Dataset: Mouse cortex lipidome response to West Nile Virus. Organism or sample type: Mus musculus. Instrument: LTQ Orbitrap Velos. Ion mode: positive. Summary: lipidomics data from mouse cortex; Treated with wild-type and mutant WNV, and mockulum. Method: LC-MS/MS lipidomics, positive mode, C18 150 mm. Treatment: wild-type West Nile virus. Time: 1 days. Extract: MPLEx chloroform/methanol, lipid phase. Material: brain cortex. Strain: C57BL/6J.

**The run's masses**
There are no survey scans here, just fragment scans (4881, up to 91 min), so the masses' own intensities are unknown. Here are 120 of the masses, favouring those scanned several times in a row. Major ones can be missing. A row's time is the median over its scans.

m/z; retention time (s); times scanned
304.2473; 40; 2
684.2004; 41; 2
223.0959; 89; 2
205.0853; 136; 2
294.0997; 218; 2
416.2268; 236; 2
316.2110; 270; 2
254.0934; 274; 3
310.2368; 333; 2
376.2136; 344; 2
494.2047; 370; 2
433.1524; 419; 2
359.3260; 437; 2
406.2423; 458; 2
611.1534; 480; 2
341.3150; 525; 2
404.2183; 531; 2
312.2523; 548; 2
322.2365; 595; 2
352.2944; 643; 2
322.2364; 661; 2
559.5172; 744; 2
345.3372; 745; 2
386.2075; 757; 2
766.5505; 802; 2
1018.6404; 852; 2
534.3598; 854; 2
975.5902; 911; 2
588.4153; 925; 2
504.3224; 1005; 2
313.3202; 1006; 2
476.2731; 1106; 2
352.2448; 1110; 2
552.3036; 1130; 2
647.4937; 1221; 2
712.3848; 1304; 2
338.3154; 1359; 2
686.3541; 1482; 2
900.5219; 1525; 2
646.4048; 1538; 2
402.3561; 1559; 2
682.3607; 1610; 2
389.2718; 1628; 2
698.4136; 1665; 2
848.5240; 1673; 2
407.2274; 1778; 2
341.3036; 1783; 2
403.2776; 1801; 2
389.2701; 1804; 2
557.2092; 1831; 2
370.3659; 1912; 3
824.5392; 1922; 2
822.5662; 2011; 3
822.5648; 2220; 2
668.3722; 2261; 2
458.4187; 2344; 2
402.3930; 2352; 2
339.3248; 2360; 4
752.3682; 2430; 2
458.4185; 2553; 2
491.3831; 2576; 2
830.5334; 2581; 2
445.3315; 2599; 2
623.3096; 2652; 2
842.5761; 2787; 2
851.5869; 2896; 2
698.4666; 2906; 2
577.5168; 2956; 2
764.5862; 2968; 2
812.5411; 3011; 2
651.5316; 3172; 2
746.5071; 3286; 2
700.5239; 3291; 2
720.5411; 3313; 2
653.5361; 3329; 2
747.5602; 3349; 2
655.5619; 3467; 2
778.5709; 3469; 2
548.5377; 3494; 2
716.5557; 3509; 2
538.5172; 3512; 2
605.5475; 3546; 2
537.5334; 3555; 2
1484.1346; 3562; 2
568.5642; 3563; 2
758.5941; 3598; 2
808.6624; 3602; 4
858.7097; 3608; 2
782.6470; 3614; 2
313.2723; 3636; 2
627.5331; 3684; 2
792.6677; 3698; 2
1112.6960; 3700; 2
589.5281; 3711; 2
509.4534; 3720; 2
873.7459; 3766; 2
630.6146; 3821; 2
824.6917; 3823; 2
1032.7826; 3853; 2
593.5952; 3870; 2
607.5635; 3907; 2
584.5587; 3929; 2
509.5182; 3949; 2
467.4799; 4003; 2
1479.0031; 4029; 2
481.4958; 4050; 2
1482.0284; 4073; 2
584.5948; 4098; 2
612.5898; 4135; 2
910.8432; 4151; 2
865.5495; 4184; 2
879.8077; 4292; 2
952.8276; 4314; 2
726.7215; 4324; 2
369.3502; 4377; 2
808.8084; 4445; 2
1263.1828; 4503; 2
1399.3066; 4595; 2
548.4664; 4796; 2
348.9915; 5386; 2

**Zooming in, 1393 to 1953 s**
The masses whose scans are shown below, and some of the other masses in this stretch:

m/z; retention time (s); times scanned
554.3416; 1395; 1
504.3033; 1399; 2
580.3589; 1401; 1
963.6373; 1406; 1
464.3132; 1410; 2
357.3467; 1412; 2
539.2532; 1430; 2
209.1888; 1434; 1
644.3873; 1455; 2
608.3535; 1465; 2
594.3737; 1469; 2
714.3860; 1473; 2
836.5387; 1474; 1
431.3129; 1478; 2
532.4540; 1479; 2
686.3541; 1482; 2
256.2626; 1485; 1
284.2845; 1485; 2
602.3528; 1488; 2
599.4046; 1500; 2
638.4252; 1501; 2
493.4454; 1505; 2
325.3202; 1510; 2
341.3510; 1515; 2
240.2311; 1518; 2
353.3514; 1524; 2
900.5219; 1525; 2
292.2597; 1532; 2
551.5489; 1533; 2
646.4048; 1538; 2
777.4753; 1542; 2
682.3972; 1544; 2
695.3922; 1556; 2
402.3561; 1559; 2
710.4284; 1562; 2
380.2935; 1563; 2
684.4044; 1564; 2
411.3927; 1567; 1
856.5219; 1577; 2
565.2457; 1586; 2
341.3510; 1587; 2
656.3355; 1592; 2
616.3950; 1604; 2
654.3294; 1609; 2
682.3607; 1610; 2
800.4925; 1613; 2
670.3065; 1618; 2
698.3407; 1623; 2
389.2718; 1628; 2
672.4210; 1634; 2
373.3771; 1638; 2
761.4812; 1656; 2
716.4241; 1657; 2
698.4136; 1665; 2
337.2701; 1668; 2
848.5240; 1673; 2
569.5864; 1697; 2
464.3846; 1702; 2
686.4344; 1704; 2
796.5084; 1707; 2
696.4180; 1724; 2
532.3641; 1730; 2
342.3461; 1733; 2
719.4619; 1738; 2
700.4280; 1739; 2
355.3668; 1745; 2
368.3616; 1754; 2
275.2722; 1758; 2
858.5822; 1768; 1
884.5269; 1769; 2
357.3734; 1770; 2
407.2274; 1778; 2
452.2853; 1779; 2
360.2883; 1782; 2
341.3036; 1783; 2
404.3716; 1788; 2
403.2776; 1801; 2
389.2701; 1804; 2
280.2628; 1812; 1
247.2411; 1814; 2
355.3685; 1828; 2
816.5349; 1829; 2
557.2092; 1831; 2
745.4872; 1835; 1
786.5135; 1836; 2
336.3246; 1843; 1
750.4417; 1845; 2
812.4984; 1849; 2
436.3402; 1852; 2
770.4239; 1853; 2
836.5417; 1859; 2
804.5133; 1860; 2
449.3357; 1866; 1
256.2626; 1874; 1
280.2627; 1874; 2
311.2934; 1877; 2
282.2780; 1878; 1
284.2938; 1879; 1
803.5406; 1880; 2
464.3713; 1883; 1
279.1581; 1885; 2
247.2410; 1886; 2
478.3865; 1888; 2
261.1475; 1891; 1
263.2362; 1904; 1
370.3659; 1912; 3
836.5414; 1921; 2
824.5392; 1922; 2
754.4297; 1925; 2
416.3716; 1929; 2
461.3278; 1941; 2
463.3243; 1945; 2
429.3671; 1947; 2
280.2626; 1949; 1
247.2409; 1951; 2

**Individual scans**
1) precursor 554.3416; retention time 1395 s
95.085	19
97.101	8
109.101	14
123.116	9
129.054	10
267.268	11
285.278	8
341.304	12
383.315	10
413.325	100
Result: Ion formula C26H53NO9P+; adduct and structure open. Estimated probability 0.95.
Fragment ions: 95.085 C7H11+; 97.101 C7H13+; 109.101 C8H13+; 123.116 C9H15+; 129.054 C6H9O3+; 267.268 C18H35O+; 285.278 C18H37O2+; 341.304 C21H41O3+; 383.315 C23H43O4+ loss of C3H10NO5P; 413.325 C24H45O5+ loss of C2H8NO4P

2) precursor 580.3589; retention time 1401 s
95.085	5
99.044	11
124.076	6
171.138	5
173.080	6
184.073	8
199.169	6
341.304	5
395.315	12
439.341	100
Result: Ion formula C28H55NO9P+; adduct and structure open. Estimated probability 0.99. Class: Glycerophospholipids.
Fragment ions: 95.085 C7H11+; 99.044 C5H7O2+; 124.076 C7H10NO+; 171.138 C10H19O2+; 173.080 C8H13O4+; 184.073 C5H15NO4P+; 199.169 C12H23O2+; 341.304 C21H41O3+; 395.315 C24H43O4+ loss of C4H12NO5P; 439.341 C26H47O5+ loss of C2H8NO4P

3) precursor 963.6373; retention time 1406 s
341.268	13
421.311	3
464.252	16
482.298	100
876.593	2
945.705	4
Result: Ion formula C46H97N2O14P2+; adduct and structure open. Another ion of the same compound would help confirm this. Estimated probability 0.92.
Fragment ions: 341.268 C20H37O4+

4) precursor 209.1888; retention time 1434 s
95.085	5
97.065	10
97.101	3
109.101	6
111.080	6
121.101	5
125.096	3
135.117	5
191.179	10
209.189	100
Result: Ion formula C14H25O+; adduct and structure open. Estimated probability 1.00.
Fragment ions: 95.085 C7H11+ loss of C7H14O; 97.065 C6H9O+ loss of C8H16; 97.101 C7H13+ loss of C7H12O; 109.101 C8H13+ loss of C6H12O; 111.080 C7H11O+ loss of C7H14; 121.101 C9H13+ loss of C5H12O; 125.096 C8H13O+ loss of C6H12; 135.117 C10H15+ loss of C4H10O; 191.179 C14H23+ loss of H2O; 209.189 C14H25O+ (precursor)

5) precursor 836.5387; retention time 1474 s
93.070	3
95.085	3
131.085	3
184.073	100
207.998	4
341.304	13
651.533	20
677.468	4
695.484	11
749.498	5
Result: [M+H]+ of PS 40:6, C46H78NO10P. Estimated probability 0.91.
Fragment ions: 184.073 C5H15NO4P+; 341.304 C21H41O3+

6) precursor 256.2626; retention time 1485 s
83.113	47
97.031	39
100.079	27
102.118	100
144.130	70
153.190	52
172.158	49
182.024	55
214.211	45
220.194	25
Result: Ion formula probably C16H34NO+. A better scan would help confirm this.

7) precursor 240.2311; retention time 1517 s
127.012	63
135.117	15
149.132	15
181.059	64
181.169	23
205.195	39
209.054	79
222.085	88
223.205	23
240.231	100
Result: Ion formula probably C15H30NO+.

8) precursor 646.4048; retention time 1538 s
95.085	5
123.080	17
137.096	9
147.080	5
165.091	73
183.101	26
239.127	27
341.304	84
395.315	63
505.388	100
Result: Ion formula probably C33H61NO9P+. Estimated probability 0.77.
Fragment ions: 95.085 C7H11+; 123.080 C8H11O+; 137.096 C9H13O+; 147.080 C10H11O+; 165.091 C10H13O2+; 183.101 C10H15O3+; 239.127 C13H19O4+; 341.304 C21H41O3+; 395.315 C24H43O4+; 505.388 C31H53O5+ loss of C2H8NO4P

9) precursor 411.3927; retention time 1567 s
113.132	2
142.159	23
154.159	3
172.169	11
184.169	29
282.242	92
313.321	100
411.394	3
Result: Likely formula C25H50N2O2 ([M+H]+, ion C25H51N2O2+). Estimated probability 0.72. Class: Fatty Acyls.
Fragment ions: 142.159 C9H20N+; 172.169 C10H22NO+; 184.169 C11H22NO+; 282.242 C17H32NO2+ loss of C8H19N; 313.321 C19H41N2O+ loss of C6H10O; 411.394 C25H51N2O2+ (precursor)

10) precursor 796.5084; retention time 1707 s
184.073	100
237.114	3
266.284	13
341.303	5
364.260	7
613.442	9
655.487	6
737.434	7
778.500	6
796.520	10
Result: Ion formula C43H75NO10P+; adduct and structure open. Estimated probability 0.92. Class: Glycerophospholipids.
Fragment ions: 184.073 C5H15NO4P+; 266.284 C18H36N+; 341.303 C21H41O3+; 364.260 C18H39NO4P+; 613.442 C31H66O9P+ loss of C12H9NO; 778.500 C43H73NO9P+ loss of H2O; 796.520 C43H75NO10P+ (precursor)

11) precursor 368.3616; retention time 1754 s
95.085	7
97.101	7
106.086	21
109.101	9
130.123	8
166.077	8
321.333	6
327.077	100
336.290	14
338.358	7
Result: Small ions: 130.123 C7H16NO+, 109.101 C8H13+, 106.086 C4H12NO2+, 97.101 C7H13+, 95.085 C7H11+.

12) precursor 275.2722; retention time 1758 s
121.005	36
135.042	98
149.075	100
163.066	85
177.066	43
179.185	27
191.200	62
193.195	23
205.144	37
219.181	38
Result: Ion formula C20H35+; adduct and structure open. A better scan would help confirm this. Much of the strong signal is not assigned to this ion.

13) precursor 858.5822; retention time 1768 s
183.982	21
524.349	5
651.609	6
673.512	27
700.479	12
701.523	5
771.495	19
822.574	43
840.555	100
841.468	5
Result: Ion formula probably C46H85NO11P+. A better scan would help confirm this.

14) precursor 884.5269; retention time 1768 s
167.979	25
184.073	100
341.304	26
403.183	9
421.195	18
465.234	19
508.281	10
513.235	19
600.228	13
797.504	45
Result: Unassigned.

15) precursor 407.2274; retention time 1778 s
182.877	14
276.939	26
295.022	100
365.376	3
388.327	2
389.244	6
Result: Ion formula C20H39O4S2+; adduct and structure open. A better scan would help confirm this. Much of the strong signal is not assigned to this ion.

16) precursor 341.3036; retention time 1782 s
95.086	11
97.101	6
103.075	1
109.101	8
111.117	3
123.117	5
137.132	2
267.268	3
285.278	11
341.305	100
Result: Ion formula C21H41O3+; adduct and structure open. Estimated probability 1.00. Class: Glycerolipids.
Fragment ions: 95.086 C7H11+; 97.101 C7H13+; 103.075 C5H11O2+; 109.101 C8H13+; 111.117 C8H15+; 123.117 C9H15+; 137.132 C10H17+; 267.268 C18H35O+ loss of C3H6O2; 285.278 C18H37O2+ loss of C3H4O; 341.305 C21H41O3+ (precursor)

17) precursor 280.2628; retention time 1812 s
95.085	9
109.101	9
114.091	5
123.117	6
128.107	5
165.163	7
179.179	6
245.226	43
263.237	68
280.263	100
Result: Ion formula C18H34NO+; adduct and structure open. Estimated probability 1.00. Class: Fatty Acyls.
Fragment ions: 95.085 C7H11+ loss of C11H23NO; 109.101 C8H13+ loss of C10H21NO; 114.091 C6H12NO+ loss of C12H22; 123.117 C9H15+ loss of C9H19NO; 128.107 C7H14NO+ loss of C11H20; 165.163 C12H21+ loss of C6H13NO; 179.179 C13H23+ loss of C5H11NO; 245.226 C18H29+ loss of H2O + NH3; 263.237 C18H31O+ loss of NH3; 280.263 C18H34NO+ (precursor)

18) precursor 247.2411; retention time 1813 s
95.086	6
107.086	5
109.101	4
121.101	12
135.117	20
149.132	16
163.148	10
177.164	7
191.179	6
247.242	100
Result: Ion formula C18H31+; adduct and structure open. Estimated probability 1.00.
Fragment ions: 95.086 C7H11+ loss of C11H20; 107.086 C8H11+ loss of C10H20; 109.101 C8H13+ loss of C10H18; 121.101 C9H13+ loss of C9H18; 135.117 C10H15+ loss of C8H16; 149.132 C11H17+ loss of C7H14; 163.148 C12H19+ loss of C6H12; 177.164 C13H21+ loss of C5H10; 191.179 C14H23+ loss of C4H8; 247.242 C18H31+ (precursor)

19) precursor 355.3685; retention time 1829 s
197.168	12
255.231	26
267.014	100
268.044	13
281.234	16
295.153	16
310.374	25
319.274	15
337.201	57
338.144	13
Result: Likely siloxane background ion. A better scan would help confirm this. Estimated probability 0.93.

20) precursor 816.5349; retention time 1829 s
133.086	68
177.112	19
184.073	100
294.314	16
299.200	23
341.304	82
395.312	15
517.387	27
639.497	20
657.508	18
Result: Small ions: 133.086 C6H13O3+. Often a marker: 133.086 (polyethylene glycol unit); isomers are possible.

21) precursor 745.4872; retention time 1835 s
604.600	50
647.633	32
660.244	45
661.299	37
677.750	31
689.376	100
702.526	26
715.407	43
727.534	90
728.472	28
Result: Ion formula probably C44H65N4O6+. Another ion of the same compound would help confirm this.

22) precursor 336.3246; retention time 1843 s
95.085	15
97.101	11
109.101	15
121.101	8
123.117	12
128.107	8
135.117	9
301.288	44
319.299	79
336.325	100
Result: Ion formula C22H42NO+; adduct and structure open. Estimated probability 0.99.
Fragment ions: 95.085 C7H11+; 97.101 C7H13+; 109.101 C8H13+; 121.101 C9H13+; 123.117 C9H15+; 128.107 C7H14NO+; 135.117 C10H15+; 301.288 C22H37+ loss of H2O + NH3; 319.299 C22H39O+ loss of NH3; 336.325 C22H42NO+ (precursor)

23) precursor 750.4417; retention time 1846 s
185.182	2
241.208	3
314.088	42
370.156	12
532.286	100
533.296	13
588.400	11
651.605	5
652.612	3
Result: Ion formula probably C44H61N3NaO6+. A better scan would help confirm this.

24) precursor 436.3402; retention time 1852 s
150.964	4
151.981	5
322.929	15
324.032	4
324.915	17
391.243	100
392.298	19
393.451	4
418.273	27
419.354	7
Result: Ion formula probably C26H46NO4+. Much of the strong signal is not assigned to this ion.

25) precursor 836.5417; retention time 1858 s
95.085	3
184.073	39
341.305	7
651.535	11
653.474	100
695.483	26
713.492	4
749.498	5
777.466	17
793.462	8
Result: [M+H]+ of PS 40:6, C46H78NO10P. Estimated probability 0.91.
Fragment ions: 184.073 C5H15NO4P+; 341.305 C21H41O3+; 651.535 C43H71O4+ loss of C3H8NO6P; 653.474 C34H70O9P+ loss of C12H9NO; 695.483 C36H72O10P+ loss of C10H7N; 777.466 C43H70O10P+ loss of C3H9N

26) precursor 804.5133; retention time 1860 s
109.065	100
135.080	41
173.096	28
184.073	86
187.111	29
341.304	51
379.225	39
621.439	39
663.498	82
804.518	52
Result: Ion formula probably C45H75NO9P+. Estimated probability 0.80.
Fragment ions: 109.065 C7H9O+; 135.080 C9H11O+; 173.096 C12H13O+; 184.073 C5H15NO4P+; 187.111 C13H15O+; 341.304 C21H41O3+; 621.439 C39H59NO5+•; 663.498 C43H67O5+ loss of C2H8NO4P; 804.518 C45H75NO9P+ (precursor)

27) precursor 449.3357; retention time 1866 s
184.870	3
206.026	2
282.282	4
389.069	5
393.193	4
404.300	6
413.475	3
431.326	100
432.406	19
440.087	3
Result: Ion formula probably C26H45N2O4+. Estimated probability 0.89.
Fragment ions: 431.326 C26H43N2O3+ loss of H2O

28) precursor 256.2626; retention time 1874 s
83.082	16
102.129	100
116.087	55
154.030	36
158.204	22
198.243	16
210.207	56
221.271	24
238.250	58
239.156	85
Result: Ion formula probably C16H34NO+.

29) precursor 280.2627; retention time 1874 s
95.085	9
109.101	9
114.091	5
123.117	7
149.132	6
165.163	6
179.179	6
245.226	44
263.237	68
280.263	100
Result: Ion formula C18H34NO+; adduct and structure open. Estimated probability 1.00. Class: Fatty Acyls.
Fragment ions: 95.085 C7H11+ loss of C11H23NO; 109.101 C8H13+ loss of C10H21NO; 114.091 C6H12NO+ loss of C12H22; 123.117 C9H15+ loss of C9H19NO; 149.132 C11H17+ loss of C7H17NO; 165.163 C12H21+ loss of C6H13NO; 179.179 C13H23+ loss of C5H11NO; 245.226 C18H29+ loss of H2O + NH3; 263.237 C18H31O+ loss of NH3; 280.263 C18H34NO+ (precursor)

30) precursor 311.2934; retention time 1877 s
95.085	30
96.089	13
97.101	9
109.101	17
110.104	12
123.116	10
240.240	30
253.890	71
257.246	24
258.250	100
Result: Ion formula C20H39O2+; adduct and structure open. A better scan would help confirm this. Much of the strong signal is not assigned to this ion.

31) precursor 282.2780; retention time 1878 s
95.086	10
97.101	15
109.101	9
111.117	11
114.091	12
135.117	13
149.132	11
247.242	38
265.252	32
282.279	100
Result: Tentatively the lipid FA 18:1 amide (C18H35NO, [M+H]+). Estimated probability 0.53.
Fragment ions: 95.086 C7H11+ loss of C11H25NO; 97.101 C7H13+ loss of C11H23NO; 109.101 C8H13+ loss of C10H23NO; 111.117 C8H15+ loss of C10H21NO; 114.091 C6H12NO+ loss of C12H24; 135.117 C10H15+; 149.132 C11H17+; 247.242 C18H31+ loss of H2O + NH3; 265.252 C18H33O+ loss of NH3; 282.279 C18H36NO+ (precursor)

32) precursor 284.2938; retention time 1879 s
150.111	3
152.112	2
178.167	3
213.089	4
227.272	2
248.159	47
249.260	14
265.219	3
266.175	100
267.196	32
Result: Ion formula probably C18H38NO+. Much of the strong signal is not assigned to this ion.

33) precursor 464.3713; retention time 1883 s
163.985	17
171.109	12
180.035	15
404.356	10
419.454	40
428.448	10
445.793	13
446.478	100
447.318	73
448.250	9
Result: Ion formula probably C28H50NO4+. A better scan would help confirm this.

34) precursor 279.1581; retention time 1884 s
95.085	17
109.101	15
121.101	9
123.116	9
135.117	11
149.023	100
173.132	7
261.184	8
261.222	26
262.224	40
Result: Likely formula C16H22O4 ([M+H]+, ion C16H23O4+). Estimated probability 0.93. Class: Benzene and substituted derivatives. A better scan would help confirm this.
Fragment ions: 95.085 C7H11+ loss of C9H12O4; 109.101 C8H13+ loss of C8H10O4; 121.101 C9H13+ loss of C7H10O4; 123.116 C9H15+ loss of C7H8O4; 135.117 C10H15+ loss of C6H8O4; 149.023 C8H5O3+ loss of C8H18O; 173.132 C13H17+ loss of C3H6O4

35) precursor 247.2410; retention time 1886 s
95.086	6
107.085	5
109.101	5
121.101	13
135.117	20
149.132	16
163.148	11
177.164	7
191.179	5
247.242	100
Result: Ion formula C18H31+; adduct and structure open. Estimated probability 1.00.
Fragment ions: 95.086 C7H11+ loss of C11H20; 107.085 C8H11+ loss of C10H20; 109.101 C8H13+ loss of C10H18; 121.101 C9H13+ loss of C9H18; 135.117 C10H15+ loss of C8H16; 149.132 C11H17+ loss of C7H14; 163.148 C12H19+ loss of C6H12; 177.164 C13H21+ loss of C5H10; 191.179 C14H23+ loss of C4H8; 247.242 C18H31+ (precursor)

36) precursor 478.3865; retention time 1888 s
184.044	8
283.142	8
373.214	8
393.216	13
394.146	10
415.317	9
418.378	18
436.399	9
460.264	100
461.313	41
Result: Ion formula probably C29H52NO4+. A better scan would help confirm this.

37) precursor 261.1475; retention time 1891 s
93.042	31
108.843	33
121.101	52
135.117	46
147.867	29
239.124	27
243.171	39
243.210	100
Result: Ion formula probably C16H21O3+. A better scan would help confirm this.

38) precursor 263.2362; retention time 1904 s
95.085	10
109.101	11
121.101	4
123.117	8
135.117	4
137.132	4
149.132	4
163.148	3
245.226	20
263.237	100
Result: Ion formula C18H31O+; adduct and structure open. Estimated probability 1.00. Class: Fatty Acyls.
Fragment ions: 95.085 C7H11+ loss of C11H20O; 109.101 C8H13+ loss of C10H18O; 121.101 C9H13+ loss of C9H18O; 123.117 C9H15+ loss of C9H16O; 135.117 C10H15+ loss of C8H16O; 137.132 C10H17+ loss of C8H14O; 149.132 C11H17+ loss of C7H14O; 163.148 C12H19+ loss of C6H12O; 245.226 C18H29+ loss of H2O; 263.237 C18H31O+ (precursor)

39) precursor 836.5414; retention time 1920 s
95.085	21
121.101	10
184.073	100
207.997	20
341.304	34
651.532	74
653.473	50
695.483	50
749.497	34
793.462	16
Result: phosphatidylserine; PS 40:6; C46H78NO10P; [M+H]+.
Fragment ions: 95.085 C7H11+; 121.101 C9H13+; 341.304 C21H41O3+; 653.473 C34H70O9P+ loss of C12H9NO; 695.483 C36H72O10P+ loss of C10H7N

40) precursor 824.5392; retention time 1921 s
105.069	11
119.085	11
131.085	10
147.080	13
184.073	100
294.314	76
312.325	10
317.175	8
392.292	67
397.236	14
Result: Ion formula C45H79NO10P+; adduct and structure open. Estimated probability 0.92.
Fragment ions: 105.069 C8H9+; 119.085 C9H11+; 131.085 C10H11+; 147.080 C10H11O+; 184.073 C5H15NO4P+; 294.314 C20H40N+; 312.325 C20H42NO+; 317.175 C19H25O4+; 392.292 C20H43NO4P+

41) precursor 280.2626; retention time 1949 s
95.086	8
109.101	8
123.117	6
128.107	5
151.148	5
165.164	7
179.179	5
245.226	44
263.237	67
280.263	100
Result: Ion formula C18H34NO+; adduct and structure open. Estimated probability 1.00. Class: Fatty Acyls.
Fragment ions: 95.086 C7H11+ loss of C11H23NO; 109.101 C8H13+ loss of C10H21NO; 123.117 C9H15+ loss of C9H19NO; 128.107 C7H14NO+ loss of C11H20; 151.148 C11H19+ loss of C7H15NO; 165.164 C12H21+ loss of C6H13NO; 179.179 C13H23+ loss of C5H11NO; 245.226 C18H29+ loss of H2O + NH3; 263.237 C18H31O+ loss of NH3; 280.263 C18H34NO+ (precursor)

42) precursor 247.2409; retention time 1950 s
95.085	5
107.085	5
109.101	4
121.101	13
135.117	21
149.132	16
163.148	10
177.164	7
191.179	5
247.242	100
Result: Ion formula C18H31+; adduct and structure open. Estimated probability 1.00.
Fragment ions: 95.085 C7H11+ loss of C11H20; 107.085 C8H11+ loss of C10H20; 109.101 C8H13+ loss of C10H18; 121.101 C9H13+ loss of C9H18; 135.117 C10H15+ loss of C8H16; 149.132 C11H17+ loss of C7H14; 163.148 C12H19+ loss of C6H12; 177.164 C13H21+ loss of C5H10; 191.179 C14H23+ loss of C4H8; 247.242 C18H31+ (precursor)

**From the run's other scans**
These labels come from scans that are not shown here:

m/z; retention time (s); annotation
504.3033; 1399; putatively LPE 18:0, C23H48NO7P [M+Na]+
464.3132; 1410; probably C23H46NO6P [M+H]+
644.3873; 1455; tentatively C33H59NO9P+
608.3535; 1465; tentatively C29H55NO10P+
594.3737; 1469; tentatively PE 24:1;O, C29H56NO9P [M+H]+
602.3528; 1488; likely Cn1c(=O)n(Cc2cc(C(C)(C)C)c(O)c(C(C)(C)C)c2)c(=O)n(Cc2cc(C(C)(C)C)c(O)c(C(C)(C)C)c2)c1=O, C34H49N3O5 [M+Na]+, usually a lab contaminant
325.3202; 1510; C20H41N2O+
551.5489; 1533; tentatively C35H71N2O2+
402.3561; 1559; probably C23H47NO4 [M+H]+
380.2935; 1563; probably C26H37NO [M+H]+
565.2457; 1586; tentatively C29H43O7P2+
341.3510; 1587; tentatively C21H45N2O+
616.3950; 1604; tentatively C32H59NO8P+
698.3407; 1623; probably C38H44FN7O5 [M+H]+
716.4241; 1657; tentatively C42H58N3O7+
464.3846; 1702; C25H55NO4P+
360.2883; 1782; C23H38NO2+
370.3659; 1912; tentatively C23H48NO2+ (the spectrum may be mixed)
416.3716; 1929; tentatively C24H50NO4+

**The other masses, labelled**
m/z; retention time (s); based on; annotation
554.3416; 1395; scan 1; C26H53NO9P+
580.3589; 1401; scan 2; C28H55NO9P+
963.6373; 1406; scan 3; probably C46H97N2O14P2+
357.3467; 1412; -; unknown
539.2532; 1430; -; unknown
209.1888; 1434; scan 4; C14H25O+
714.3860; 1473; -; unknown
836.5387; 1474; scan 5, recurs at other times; PS 40:6, C46H78NO10P [M+H]+ (perhaps background, or a peak's tail)
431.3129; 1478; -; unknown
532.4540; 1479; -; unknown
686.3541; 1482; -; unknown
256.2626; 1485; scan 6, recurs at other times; tentatively C16H34NO+ (perhaps background, or a peak's tail)
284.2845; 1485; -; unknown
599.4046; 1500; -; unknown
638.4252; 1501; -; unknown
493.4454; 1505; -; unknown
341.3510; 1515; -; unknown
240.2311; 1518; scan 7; tentatively C15H30NO+
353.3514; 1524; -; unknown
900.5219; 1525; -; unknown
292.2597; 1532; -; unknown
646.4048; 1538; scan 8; tentatively C33H61NO9P+
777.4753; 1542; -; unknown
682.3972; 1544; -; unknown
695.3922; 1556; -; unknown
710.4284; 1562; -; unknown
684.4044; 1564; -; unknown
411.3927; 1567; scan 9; probably C25H50N2O2 [M+H]+
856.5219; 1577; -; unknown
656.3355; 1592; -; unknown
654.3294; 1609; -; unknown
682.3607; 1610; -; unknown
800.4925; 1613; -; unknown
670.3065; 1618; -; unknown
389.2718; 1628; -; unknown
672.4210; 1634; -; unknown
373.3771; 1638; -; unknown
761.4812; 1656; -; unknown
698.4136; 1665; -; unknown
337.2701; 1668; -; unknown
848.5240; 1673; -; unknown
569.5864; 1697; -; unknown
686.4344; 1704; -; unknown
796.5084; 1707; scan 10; C43H75NO10P+
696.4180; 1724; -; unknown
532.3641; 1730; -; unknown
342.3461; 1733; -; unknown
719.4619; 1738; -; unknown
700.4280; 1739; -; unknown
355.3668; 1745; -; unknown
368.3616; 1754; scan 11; unknown
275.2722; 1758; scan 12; probably C20H35+ (the spectrum may be mixed)
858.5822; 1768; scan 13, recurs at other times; tentatively C46H85NO11P+ (perhaps background, or a peak's tail)
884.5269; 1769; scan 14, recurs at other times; unknown (perhaps background, or a peak's tail)
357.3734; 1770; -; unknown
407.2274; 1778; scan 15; probably C20H39O4S2+ (the spectrum may be mixed)
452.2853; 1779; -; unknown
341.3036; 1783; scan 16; C21H41O3+
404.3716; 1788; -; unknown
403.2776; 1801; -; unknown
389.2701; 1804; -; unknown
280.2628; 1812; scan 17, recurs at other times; C18H34NO+ (perhaps background, or a peak's tail)
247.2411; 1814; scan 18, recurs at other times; C18H31+ (perhaps background, or a peak's tail)
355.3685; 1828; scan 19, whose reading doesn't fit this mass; unknown
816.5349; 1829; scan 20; unknown
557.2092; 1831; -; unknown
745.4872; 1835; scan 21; tentatively C44H65N4O6+
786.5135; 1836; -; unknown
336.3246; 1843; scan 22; C22H42NO+
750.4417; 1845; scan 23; tentatively C44H61N3NaO6+
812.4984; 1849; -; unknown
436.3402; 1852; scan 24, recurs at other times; tentatively C26H46NO4+ (the spectrum may be mixed) (perhaps background, or a peak's tail)
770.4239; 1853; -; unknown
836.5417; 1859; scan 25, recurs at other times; PS 40:6, C46H78NO10P [M+H]+ (perhaps background, or a peak's tail)
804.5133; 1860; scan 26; tentatively C45H75NO9P+
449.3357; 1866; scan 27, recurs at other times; tentatively C26H45N2O4+ (perhaps background, or a peak's tail)
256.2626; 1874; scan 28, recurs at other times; tentatively C16H34NO+ (perhaps background, or a peak's tail)
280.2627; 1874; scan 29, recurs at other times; C18H34NO+ (perhaps background, or a peak's tail)
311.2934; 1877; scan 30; probably C20H39O2+ (the spectrum may be mixed)
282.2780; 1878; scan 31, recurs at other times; tentatively FA 18:1 amide, C18H35NO [M+H]+, usually a lab contaminant (perhaps background, or a peak's tail)
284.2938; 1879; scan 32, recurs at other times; tentatively C18H38NO+ (the spectrum may be mixed) (perhaps background, or a peak's tail)
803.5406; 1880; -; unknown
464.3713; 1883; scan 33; tentatively C28H50NO4+
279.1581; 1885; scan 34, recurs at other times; probably C16H22O4 [M+H]+ (perhaps background, or a peak's tail)
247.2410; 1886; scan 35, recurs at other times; C18H31+ (perhaps background, or a peak's tail)
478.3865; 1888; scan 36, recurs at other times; tentatively C29H52NO4+ (perhaps background, or a peak's tail)
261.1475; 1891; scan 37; tentatively C16H21O3+
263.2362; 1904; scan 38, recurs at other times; C18H31O+ (perhaps background, or a peak's tail)
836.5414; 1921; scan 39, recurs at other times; PS 40:6, C46H78NO10P [M+H]+ (perhaps background, or a peak's tail)
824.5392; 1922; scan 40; C45H79NO10P+
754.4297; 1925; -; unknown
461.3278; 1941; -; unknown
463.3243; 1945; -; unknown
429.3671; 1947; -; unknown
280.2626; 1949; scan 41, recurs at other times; C18H34NO+ (perhaps background, or a peak's tail)
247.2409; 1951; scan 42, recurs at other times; C18H31+ (perhaps background, or a peak's tail)